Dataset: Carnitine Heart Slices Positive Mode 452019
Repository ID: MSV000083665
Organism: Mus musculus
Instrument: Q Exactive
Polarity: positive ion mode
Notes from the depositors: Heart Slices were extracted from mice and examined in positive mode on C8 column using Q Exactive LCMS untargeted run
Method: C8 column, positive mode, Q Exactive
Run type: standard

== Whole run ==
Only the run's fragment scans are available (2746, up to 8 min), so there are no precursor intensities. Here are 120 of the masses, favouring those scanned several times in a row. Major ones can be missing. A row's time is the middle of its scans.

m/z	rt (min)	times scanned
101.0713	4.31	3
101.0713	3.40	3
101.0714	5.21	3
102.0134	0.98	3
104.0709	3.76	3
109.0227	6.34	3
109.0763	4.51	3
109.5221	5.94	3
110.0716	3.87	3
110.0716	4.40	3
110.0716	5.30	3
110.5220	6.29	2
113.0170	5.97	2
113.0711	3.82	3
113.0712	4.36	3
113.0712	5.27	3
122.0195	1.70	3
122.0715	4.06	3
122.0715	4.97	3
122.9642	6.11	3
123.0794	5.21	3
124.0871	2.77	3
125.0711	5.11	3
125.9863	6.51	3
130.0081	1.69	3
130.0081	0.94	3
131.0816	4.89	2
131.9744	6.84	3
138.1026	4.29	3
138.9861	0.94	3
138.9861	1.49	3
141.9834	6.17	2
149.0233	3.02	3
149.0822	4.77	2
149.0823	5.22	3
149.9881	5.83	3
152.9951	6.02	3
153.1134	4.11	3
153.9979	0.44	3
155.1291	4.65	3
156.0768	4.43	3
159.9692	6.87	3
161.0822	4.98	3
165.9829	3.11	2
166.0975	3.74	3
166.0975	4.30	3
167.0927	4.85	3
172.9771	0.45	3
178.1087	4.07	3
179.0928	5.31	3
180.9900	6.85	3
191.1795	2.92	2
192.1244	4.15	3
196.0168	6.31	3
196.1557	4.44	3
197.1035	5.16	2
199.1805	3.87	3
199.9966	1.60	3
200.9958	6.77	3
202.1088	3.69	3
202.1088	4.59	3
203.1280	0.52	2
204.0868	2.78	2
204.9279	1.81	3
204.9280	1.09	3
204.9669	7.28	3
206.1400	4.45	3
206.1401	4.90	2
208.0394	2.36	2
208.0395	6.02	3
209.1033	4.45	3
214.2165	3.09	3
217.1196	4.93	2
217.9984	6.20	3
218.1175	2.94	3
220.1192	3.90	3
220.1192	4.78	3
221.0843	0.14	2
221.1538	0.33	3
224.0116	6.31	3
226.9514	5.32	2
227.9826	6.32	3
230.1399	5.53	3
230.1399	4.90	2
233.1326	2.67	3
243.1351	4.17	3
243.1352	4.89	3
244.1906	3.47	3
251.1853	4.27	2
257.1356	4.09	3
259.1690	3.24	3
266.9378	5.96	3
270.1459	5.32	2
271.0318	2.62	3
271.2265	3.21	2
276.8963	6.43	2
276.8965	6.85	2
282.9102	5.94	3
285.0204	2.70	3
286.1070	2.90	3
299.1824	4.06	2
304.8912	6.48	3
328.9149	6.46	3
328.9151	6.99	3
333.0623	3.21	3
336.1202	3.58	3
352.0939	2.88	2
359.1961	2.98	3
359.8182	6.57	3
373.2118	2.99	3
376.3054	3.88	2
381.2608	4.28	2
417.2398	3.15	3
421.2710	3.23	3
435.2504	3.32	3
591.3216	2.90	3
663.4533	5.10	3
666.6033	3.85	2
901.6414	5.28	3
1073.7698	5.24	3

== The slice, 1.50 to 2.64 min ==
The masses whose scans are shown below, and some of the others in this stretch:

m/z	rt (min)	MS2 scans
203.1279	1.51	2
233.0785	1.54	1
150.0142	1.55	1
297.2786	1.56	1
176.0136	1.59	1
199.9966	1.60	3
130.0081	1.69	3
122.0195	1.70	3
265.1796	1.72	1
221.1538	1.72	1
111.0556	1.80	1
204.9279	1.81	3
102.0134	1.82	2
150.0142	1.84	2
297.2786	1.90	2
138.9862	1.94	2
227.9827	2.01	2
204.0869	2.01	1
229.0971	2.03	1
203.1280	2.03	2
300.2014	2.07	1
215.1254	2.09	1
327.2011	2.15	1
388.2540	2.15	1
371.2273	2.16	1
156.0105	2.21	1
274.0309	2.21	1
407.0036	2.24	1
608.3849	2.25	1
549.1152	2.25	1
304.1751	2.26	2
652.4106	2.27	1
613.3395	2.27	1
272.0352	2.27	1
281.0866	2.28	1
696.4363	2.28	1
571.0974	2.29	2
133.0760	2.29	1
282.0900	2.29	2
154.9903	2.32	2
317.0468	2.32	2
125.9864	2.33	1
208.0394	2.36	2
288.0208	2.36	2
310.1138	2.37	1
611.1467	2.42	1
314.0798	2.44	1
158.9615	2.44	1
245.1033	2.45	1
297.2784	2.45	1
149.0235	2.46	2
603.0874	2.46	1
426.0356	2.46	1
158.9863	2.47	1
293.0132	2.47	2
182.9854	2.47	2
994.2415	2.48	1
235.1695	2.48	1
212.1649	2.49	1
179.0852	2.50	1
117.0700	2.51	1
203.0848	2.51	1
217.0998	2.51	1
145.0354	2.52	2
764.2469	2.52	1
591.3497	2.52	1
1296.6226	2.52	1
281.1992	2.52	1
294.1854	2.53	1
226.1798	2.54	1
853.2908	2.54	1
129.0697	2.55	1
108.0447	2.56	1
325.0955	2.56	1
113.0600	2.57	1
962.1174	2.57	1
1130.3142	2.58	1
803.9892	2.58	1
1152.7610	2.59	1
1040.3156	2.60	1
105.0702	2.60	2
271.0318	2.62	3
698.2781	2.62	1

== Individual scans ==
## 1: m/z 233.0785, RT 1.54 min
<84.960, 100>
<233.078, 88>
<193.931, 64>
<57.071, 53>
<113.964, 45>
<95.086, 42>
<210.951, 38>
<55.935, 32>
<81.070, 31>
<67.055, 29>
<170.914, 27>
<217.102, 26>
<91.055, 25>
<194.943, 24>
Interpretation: Best ion formula, uncertain: C11H14NaO4+. The call may need more than this one scan. Some main peaks are unassigned, so the spectrum may be mixed.

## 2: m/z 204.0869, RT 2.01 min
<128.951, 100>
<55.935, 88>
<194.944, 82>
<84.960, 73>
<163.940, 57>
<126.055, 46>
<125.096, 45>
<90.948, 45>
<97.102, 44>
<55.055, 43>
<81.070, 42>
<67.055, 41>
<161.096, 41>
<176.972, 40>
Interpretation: Best ion formula, uncertain: C8H14NO5+. The call may need more than this one scan. Some main peaks are unassigned, so the spectrum may be mixed.

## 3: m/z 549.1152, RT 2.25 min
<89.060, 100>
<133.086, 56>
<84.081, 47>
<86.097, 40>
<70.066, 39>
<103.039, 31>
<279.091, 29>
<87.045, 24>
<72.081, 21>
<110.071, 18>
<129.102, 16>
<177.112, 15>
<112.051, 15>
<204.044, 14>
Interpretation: Low-mass fragments fit 133.086 C6H13O3+, 129.102 C6H13N2O+, 112.051 C4H6N3O+, 110.071 C5H8N3+, 103.039 C4H7O3+, 89.060 C4H9O2+, 86.097 C5H12N+, 84.081 C5H10N+, 72.081 C4H10N+, 70.066 C4H8N+. Commonly read as 133.086 (polyethylene glycol unit), 110.071 (histidine immonium), 89.060 (polyethylene glycol unit), though other structures fit.

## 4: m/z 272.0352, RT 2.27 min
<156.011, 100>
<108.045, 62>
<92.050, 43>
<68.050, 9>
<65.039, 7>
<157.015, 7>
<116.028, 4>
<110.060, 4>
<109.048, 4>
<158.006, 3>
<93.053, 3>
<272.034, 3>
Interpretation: Best ion formula, uncertain: C12H11NNaO3S+.
Peak formulas, by exact mass:
- 65.039 C5H5+
- 68.050 C4H6N+
- 92.050 C6H6N+ (loss of C6H5NaO3S)
- 108.045 C6H6NO+ (loss of C6H5NaO2S)
- 156.011 C6H6NO2S+ (loss of C6H5NaO)
- 272.034 C12H11NNaO3S+ precursor
Possible structures for C12H11NO3S [M+Na]+ (probability):
- 0.42 phenyl 4-aminobenzenesulfonate, Nc1ccc(S(=O)(=O)Oc2ccccc2)cc1
- 0.58 none of these

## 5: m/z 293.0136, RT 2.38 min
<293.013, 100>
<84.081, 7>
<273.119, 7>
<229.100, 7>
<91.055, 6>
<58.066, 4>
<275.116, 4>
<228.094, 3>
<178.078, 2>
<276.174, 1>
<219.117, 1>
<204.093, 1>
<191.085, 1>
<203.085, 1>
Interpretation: The ion is C9H10N4NaO2S2+. Another ion of the same compound would help confirm this.

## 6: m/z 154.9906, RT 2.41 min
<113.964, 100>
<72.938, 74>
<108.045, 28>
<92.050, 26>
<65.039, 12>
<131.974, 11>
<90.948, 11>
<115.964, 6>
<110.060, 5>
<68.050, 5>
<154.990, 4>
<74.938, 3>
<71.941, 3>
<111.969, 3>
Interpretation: Reads as inorganic or metal-containing ion.

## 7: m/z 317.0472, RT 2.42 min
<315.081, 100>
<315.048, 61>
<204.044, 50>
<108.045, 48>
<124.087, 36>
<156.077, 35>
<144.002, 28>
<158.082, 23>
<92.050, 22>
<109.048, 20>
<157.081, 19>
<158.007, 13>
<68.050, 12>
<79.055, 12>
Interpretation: Low-mass fragments fit 108.045 C6H6NO+, 92.050 C6H6N+, 79.055 C6H7+, 68.050 C4H6N+.

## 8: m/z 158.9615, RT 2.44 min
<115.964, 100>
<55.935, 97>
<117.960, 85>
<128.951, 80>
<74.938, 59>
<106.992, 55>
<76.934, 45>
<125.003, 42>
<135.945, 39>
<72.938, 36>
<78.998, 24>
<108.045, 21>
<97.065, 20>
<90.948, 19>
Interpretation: Reads as salt cluster ion.

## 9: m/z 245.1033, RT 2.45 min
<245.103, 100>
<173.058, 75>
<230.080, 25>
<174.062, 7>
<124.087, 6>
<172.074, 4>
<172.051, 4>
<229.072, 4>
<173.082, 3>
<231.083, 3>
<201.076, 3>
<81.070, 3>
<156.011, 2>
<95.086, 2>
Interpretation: Ion C12H13N4O2+, likely [M+H]+ of C12H12N4O2; structure open.
Peak formulas, by exact mass:
- 124.087 C6H10N3+ (loss of C6H3NO2)
- 172.051 C9H6N3O+ (loss of C3H7NO)
- 173.058 C9H7N3O+•
- 173.082 C9H9N4+ (loss of C3H4O2)
- 229.072 C11H9N4O2+ (loss of CH4)
- 230.080 C11H10N4O2+•
- 245.103 C12H13N4O2+ precursor

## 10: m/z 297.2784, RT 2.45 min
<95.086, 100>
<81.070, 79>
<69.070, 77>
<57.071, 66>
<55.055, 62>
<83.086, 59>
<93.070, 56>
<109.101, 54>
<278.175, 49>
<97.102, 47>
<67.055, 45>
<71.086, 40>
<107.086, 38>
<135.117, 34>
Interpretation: A weak lead: FA 18:1 methyl ester, C19H36O2, [M+H]+.
Peak formulas, by exact mass:
- 55.055 C4H7+
- 57.071 C4H9+
- 67.055 C5H7+
- 69.070 C5H9+
- 71.086 C5H11+
- 81.070 C6H9+
- 83.086 C6H11+
- 93.070 C7H9+
- 95.086 C7H11+
- 97.102 C7H13+
- 107.086 C8H11+
- 109.101 C8H13+ (loss of C11H24O2)
- 135.117 C10H15+

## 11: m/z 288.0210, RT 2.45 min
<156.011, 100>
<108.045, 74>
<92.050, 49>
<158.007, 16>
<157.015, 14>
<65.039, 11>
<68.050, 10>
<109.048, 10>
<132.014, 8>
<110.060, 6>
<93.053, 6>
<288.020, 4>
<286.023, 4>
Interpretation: [M+H]+ of C10H10ClN3O3S; best candidate, uncertain: Cc1onc(NS(=O)(=O)c2ccc(N)cc2)c1Cl.
Peak formulas, by exact mass:
- 65.039 C5H5+
- 68.050 C4H6N+
- 92.050 C6H6N+ (loss of C4H5ClN2O3S)
- 108.045 C6H6NO+ (loss of C4H5ClN2O2S)
- 110.060 C6H8NO+ (loss of C4H3ClN2O2S)
- 156.011 C6H6NO2S+ (loss of C4H5ClN2O)
- 288.020 C10H11ClN3O3S+ precursor
Possible structures for C10H10ClN3O3S [M+H]+ (probability):
- 0.67 Cc1onc(NS(=O)(=O)c2ccc(N)cc2)c1Cl
- 0.33 none of these

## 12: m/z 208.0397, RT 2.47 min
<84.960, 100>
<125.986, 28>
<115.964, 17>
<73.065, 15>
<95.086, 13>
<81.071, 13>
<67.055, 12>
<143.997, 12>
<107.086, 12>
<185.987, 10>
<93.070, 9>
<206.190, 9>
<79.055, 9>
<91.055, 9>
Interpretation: No annotation.

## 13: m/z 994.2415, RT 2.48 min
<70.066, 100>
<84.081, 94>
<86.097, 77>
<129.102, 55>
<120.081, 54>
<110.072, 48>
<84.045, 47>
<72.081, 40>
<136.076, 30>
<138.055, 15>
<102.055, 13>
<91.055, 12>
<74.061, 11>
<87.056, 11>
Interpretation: Low-mass fragments fit 138.055 C7H8NO2+, 136.076 C8H10NO+, 129.102 C6H13N2O+, 120.081 C8H10N+, 110.072 C5H8N3+, 102.055 C4H8NO2+, 91.055 C7H7+, 87.056 C3H7N2O+, 86.097 C5H12N+, 84.081 C5H10N+, 84.045 C4H6NO+, 74.061 C3H8NO+. Commonly read as 136.076 (tyrosine immonium), 120.081 (phenylalanine immonium), 110.072 (histidine immonium), though other structures fit.

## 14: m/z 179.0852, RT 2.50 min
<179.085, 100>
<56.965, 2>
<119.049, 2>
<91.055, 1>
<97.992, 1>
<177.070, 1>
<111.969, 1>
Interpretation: Best ion formula, uncertain: C14H11+. A better scan would help confirm this.

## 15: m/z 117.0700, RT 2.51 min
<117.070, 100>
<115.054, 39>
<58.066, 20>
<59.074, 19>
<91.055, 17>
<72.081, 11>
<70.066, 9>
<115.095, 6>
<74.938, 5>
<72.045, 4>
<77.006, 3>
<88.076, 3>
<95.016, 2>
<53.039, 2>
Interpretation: Low-mass fragments fit 115.054 C9H7+, 91.055 C7H7+. Commonly read as 91.055 (benzyl or tropylium), though other structures fit.

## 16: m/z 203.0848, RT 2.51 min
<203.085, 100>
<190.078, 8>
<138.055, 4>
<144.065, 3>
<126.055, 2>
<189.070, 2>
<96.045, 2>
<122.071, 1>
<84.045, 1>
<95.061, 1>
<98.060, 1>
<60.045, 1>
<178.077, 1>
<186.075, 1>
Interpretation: Best ion formula, uncertain: C16H11+. May be an in-source fragment.

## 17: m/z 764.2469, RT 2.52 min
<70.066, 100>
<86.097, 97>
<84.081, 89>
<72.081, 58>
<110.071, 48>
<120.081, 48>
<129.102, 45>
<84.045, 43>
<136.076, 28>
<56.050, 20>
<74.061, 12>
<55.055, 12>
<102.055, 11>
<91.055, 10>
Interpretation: Low-mass fragments fit 136.076 C8H10NO+, 129.102 C6H13N2O+, 120.081 C8H10N+, 110.071 C5H8N3+, 102.055 C4H8NO2+, 91.055 C7H7+, 86.097 C5H12N+, 84.081 C5H10N+, 84.045 C4H6NO+, 74.061 C3H8NO+, 72.081 C4H10N+, 70.066 C4H8N+. Commonly read as 136.076 (tyrosine immonium), 120.081 (phenylalanine immonium), 110.071 (histidine immonium), though other structures fit.

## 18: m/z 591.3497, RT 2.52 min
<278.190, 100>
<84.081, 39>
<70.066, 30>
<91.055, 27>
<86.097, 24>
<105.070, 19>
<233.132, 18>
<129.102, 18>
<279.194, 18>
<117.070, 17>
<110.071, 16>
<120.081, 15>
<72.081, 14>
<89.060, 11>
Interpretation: Formula candidates: C29H47N6O7+, score 0.12. Low-mass fragments fit 129.102 C6H13N2O+, 120.081 C8H10N+, 117.070 C9H9+, 110.071 C5H8N3+, 105.070 C8H9+, 91.055 C7H7+, 89.060 C4H9O2+, 86.097 C5H12N+, 84.081 C5H10N+, 72.081 C4H10N+. Commonly read as 120.081 (phenylalanine immonium), 110.071 (histidine immonium), 91.055 (benzyl or tropylium), though other structures fit.

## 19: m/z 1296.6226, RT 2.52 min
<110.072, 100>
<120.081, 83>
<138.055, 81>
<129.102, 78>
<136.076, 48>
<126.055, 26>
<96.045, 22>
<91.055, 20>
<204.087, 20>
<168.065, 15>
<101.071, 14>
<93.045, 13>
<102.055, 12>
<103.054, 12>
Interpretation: Low-mass fragments fit 168.065 C8H10NO3+, 138.055 C7H8NO2+, 136.076 C8H10NO+, 129.102 C6H13N2O+, 126.055 C6H8NO2+, 120.081 C8H10N+, 110.072 C5H8N3+, 103.054 C8H7+, 102.055 C4H8NO2+, 101.071 C4H9N2O+, 96.045 C5H6NO+, 93.045 C5H5N2+, 91.055 C7H7+. Commonly read as 136.076 (tyrosine immonium), 120.081 (phenylalanine immonium), 110.072 (histidine immonium), though other structures fit.

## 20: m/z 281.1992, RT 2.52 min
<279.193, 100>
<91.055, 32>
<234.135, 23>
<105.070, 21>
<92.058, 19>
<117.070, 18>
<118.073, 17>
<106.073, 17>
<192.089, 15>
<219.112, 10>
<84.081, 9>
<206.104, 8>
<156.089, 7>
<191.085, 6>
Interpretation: Low-mass fragments fit 117.070 C9H9+, 105.070 C8H9+, 91.055 C7H7+, 84.081 C5H10N+. Commonly read as 91.055 (benzyl or tropylium), though other structures fit.

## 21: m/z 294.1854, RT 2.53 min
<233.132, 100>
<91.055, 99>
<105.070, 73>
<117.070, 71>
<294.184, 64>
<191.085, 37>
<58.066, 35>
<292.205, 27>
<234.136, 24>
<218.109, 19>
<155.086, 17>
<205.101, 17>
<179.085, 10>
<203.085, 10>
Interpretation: Likely Amitriptylinoxide, C[N+](C)([O-])CCC=C1c2ccccc2CCc2ccccc21 (C20H23NO, [M+H]+).
Peak formulas, by exact mass:
- 58.066 C3H8N+ dimethyliminium
- 91.055 C7H7+ benzyl/tropylium
- 105.070 C8H9+ (loss of C12H15NO)
- 117.070 C9H9+ (loss of C11H15NO)
- 155.086 C12H11+ (loss of C8H13NO)
- 179.085 C14H11+ (loss of C6H13NO)
- 191.085 C15H11+ (loss of C5H13NO)
- 205.101 C16H13+ from *C=C1c2ccccc2CCc2ccccc21
- 218.109 C17H14+•
- 233.132 C18H17+ from *CCC=C1c2ccccc2CCc2ccccc21
- 294.184 C20H24NO+ precursor
Possible structures for C20H23NO [M+H]+ (probability):
- 0.81 Amitriptylinoxide, C[N+](C)([O-])CCC=C1c2ccccc2CCc2ccccc21
- 0.19 none of these

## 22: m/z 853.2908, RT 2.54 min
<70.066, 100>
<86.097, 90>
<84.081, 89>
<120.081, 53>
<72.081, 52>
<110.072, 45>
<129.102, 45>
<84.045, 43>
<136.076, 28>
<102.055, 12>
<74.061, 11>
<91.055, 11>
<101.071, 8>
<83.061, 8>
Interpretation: Low-mass fragments fit 136.076 C8H10NO+, 129.102 C6H13N2O+, 120.081 C8H10N+, 110.072 C5H8N3+, 102.055 C4H8NO2+, 101.071 C4H9N2O+, 91.055 C7H7+, 86.097 C5H12N+, 84.081 C5H10N+, 84.045 C4H6NO+, 83.061 C4H7N2+, 74.061 C3H8NO+, 72.081 C4H10N+. Commonly read as 136.076 (tyrosine immonium), 120.081 (phenylalanine immonium), 110.072 (histidine immonium), though other structures fit.

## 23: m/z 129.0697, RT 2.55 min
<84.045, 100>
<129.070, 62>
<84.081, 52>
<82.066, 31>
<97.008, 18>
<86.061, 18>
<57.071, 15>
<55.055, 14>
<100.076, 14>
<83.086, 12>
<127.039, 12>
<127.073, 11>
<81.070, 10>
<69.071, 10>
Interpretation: Low-mass fragments fit 81.070 C6H9+.

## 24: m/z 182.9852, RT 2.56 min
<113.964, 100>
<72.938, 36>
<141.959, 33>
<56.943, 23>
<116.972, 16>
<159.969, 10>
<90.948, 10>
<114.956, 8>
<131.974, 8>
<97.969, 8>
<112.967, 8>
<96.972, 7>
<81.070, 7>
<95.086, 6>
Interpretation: Reads as inorganic or metal-containing ion.

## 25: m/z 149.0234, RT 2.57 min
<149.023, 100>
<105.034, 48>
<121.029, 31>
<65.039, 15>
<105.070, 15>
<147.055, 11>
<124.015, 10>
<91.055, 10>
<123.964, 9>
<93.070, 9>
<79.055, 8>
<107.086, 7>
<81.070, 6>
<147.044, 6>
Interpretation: Best ion formula, uncertain: C8H5O3+.
Peak formulas, by exact mass:
- 65.039 C5H5+ (loss of C3O3)
- 105.034 C7H5O+ (loss of CO2)
- 121.029 C7H5O2+ (loss of CO)
- 124.015 C6H4O3+•
- 149.023 C8H5O3+ precursor

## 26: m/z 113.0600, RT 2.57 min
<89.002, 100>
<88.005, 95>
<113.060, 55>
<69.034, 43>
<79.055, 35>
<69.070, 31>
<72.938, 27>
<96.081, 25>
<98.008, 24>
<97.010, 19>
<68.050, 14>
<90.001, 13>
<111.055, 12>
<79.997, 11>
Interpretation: Best ion formula, uncertain: C6H9O2+. May be an in-source fragment. Some main peaks are unassigned, so the spectrum may be mixed.

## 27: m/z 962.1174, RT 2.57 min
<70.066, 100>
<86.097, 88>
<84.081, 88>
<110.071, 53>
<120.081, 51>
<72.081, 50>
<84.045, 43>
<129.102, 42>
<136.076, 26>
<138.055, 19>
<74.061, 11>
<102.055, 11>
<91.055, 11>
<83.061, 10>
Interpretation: Low-mass fragments fit 138.055 C7H8NO2+, 136.076 C8H10NO+, 129.102 C6H13N2O+, 120.081 C8H10N+, 110.071 C5H8N3+, 102.055 C4H8NO2+, 91.055 C7H7+, 86.097 C5H12N+, 84.081 C5H10N+, 84.045 C4H6NO+, 83.061 C4H7N2+, 74.061 C3H8NO+, 72.081 C4H10N+, 70.066 C4H8N+. Commonly read as 136.076 (tyrosine immonium), 120.081 (phenylalanine immonium), 110.071 (histidine immonium), though other structures fit.

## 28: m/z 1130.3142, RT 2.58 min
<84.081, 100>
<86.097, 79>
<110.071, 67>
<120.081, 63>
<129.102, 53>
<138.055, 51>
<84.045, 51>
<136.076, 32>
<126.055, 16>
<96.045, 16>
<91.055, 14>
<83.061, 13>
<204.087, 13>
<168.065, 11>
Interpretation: Low-mass fragments fit 168.065 C8H10NO3+, 138.055 C7H8NO2+, 136.076 C8H10NO+, 129.102 C6H13N2O+, 126.055 C6H8NO2+, 120.081 C8H10N+, 110.071 C5H8N3+, 96.045 C5H6NO+, 91.055 C7H7+, 86.097 C5H12N+, 84.081 C5H10N+, 84.045 C4H6NO+, 83.061 C4H7N2+. Commonly read as 136.076 (tyrosine immonium), 120.081 (phenylalanine immonium), 110.071 (histidine immonium), though other structures fit.

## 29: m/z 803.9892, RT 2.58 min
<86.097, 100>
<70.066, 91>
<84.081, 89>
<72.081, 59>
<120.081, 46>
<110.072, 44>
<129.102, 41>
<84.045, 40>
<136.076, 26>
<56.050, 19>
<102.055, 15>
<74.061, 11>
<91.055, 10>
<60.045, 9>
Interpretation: Low-mass fragments fit 136.076 C8H10NO+, 129.102 C6H13N2O+, 120.081 C8H10N+, 110.072 C5H8N3+, 102.055 C4H8NO2+, 91.055 C7H7+, 86.097 C5H12N+, 84.081 C5H10N+, 84.045 C4H6NO+, 74.061 C3H8NO+, 72.081 C4H10N+. Commonly read as 136.076 (tyrosine immonium), 120.081 (phenylalanine immonium), 110.072 (histidine immonium), though other structures fit.

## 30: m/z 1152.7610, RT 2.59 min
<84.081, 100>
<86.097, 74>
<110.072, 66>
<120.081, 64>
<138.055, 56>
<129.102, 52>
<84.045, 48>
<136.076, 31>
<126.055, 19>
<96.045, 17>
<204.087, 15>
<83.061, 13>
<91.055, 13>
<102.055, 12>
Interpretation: Low-mass fragments fit 138.055 C7H8NO2+, 136.076 C8H10NO+, 129.102 C6H13N2O+, 126.055 C6H8NO2+, 120.081 C8H10N+, 110.072 C5H8N3+, 102.055 C4H8NO2+, 96.045 C5H6NO+, 91.055 C7H7+, 86.097 C5H12N+, 84.081 C5H10N+, 84.045 C4H6NO+, 83.061 C4H7N2+. Commonly read as 136.076 (tyrosine immonium), 120.081 (phenylalanine immonium), 110.072 (histidine immonium), though other structures fit.

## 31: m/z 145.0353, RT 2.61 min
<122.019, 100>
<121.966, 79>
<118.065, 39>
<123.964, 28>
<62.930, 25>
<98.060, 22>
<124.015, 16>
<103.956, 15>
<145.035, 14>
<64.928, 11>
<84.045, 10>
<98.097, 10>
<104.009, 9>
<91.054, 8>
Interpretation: Not annotated.

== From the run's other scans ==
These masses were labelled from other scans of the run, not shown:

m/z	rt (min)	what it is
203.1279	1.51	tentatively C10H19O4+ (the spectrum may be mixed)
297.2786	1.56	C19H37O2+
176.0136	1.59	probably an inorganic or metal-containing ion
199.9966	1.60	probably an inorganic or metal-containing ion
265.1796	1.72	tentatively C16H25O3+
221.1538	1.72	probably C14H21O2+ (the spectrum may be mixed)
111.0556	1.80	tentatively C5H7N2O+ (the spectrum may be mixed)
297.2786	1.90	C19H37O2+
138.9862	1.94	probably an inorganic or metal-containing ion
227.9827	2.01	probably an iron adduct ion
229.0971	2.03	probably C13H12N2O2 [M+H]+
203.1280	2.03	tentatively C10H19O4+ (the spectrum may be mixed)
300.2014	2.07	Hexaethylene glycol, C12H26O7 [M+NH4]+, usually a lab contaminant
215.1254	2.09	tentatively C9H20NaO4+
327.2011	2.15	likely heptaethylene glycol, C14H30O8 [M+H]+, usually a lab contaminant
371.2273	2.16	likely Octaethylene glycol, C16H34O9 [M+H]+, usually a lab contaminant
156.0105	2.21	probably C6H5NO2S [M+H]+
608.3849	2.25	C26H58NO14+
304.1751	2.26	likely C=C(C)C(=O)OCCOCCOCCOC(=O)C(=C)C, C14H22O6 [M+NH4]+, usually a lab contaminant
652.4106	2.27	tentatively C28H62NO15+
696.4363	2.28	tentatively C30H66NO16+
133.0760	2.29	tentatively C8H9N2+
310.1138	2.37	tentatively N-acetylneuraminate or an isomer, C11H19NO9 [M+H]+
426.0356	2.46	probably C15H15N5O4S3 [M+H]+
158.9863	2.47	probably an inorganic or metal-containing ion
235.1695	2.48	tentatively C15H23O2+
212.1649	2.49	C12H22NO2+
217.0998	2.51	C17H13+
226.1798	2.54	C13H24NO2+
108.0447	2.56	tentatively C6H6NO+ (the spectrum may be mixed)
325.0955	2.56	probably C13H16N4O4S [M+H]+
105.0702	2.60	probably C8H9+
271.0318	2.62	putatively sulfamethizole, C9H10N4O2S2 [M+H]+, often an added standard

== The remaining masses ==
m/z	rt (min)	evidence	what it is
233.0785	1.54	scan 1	tentatively C11H14NaO4+ (the spectrum may be mixed)
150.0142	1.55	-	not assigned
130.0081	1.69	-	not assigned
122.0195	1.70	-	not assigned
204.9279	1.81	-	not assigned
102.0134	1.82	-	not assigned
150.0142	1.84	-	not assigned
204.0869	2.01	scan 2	tentatively C8H14NO5+ (the spectrum may be mixed)
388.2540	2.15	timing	probably [M+NH4]+ of the molecule that gives 371.2273 (likely Octaethylene glycol), usually a lab contaminant
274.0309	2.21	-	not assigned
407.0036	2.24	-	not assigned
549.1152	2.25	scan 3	not assigned
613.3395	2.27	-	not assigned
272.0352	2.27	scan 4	tentatively C12H11NNaO3S+
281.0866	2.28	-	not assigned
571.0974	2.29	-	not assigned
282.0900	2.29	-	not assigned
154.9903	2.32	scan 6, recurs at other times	probably an inorganic or metal-containing ion (perhaps background, or a peak's tail)
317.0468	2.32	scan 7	not assigned
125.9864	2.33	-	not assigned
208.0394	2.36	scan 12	not assigned
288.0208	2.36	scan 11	tentatively Cc1onc(NS(=O)(=O)c2ccc(N)cc2)c1Cl, C10H10ClN3O3S [M+H]+, often an added standard
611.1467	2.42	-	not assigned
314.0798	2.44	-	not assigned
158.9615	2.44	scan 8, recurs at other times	probably a salt cluster ion (perhaps background, or a peak's tail)
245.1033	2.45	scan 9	probably C12H12N4O2 [M+H]+
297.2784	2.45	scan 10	tentatively FA 18:1 methyl ester, C19H36O2 [M+H]+
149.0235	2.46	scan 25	tentatively C8H5O3+
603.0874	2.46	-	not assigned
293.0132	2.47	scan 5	probably C9H10N4NaO2S2+
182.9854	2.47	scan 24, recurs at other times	probably an inorganic or metal-containing ion (perhaps background, or a peak's tail)
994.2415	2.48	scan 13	not assigned
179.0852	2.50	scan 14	tentatively C14H11+
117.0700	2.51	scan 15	not assigned
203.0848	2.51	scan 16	tentatively C16H11+
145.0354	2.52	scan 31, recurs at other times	not assigned (perhaps background, or a peak's tail)
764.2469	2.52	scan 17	not assigned
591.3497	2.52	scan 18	not assigned
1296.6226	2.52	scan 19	not assigned
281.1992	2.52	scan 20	not assigned
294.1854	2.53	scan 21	likely Amitriptylinoxide, C20H23NO [M+H]+
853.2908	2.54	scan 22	not assigned
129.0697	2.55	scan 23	not assigned
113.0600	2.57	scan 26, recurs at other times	tentatively C6H9O2+ (the spectrum may be mixed) (perhaps background, or a peak's tail)
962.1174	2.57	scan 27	not assigned
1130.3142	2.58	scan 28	not assigned
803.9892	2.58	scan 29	not assigned
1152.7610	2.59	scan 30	not assigned
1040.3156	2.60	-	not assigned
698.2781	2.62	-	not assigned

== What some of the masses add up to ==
- At 2.16 min, 2 masses probably come from one molecule, likely Octaethylene glycol (C16H34O9), usually a lab contaminant: 371.2273 [M+H]+ and 388.2540 [M+NH4]+.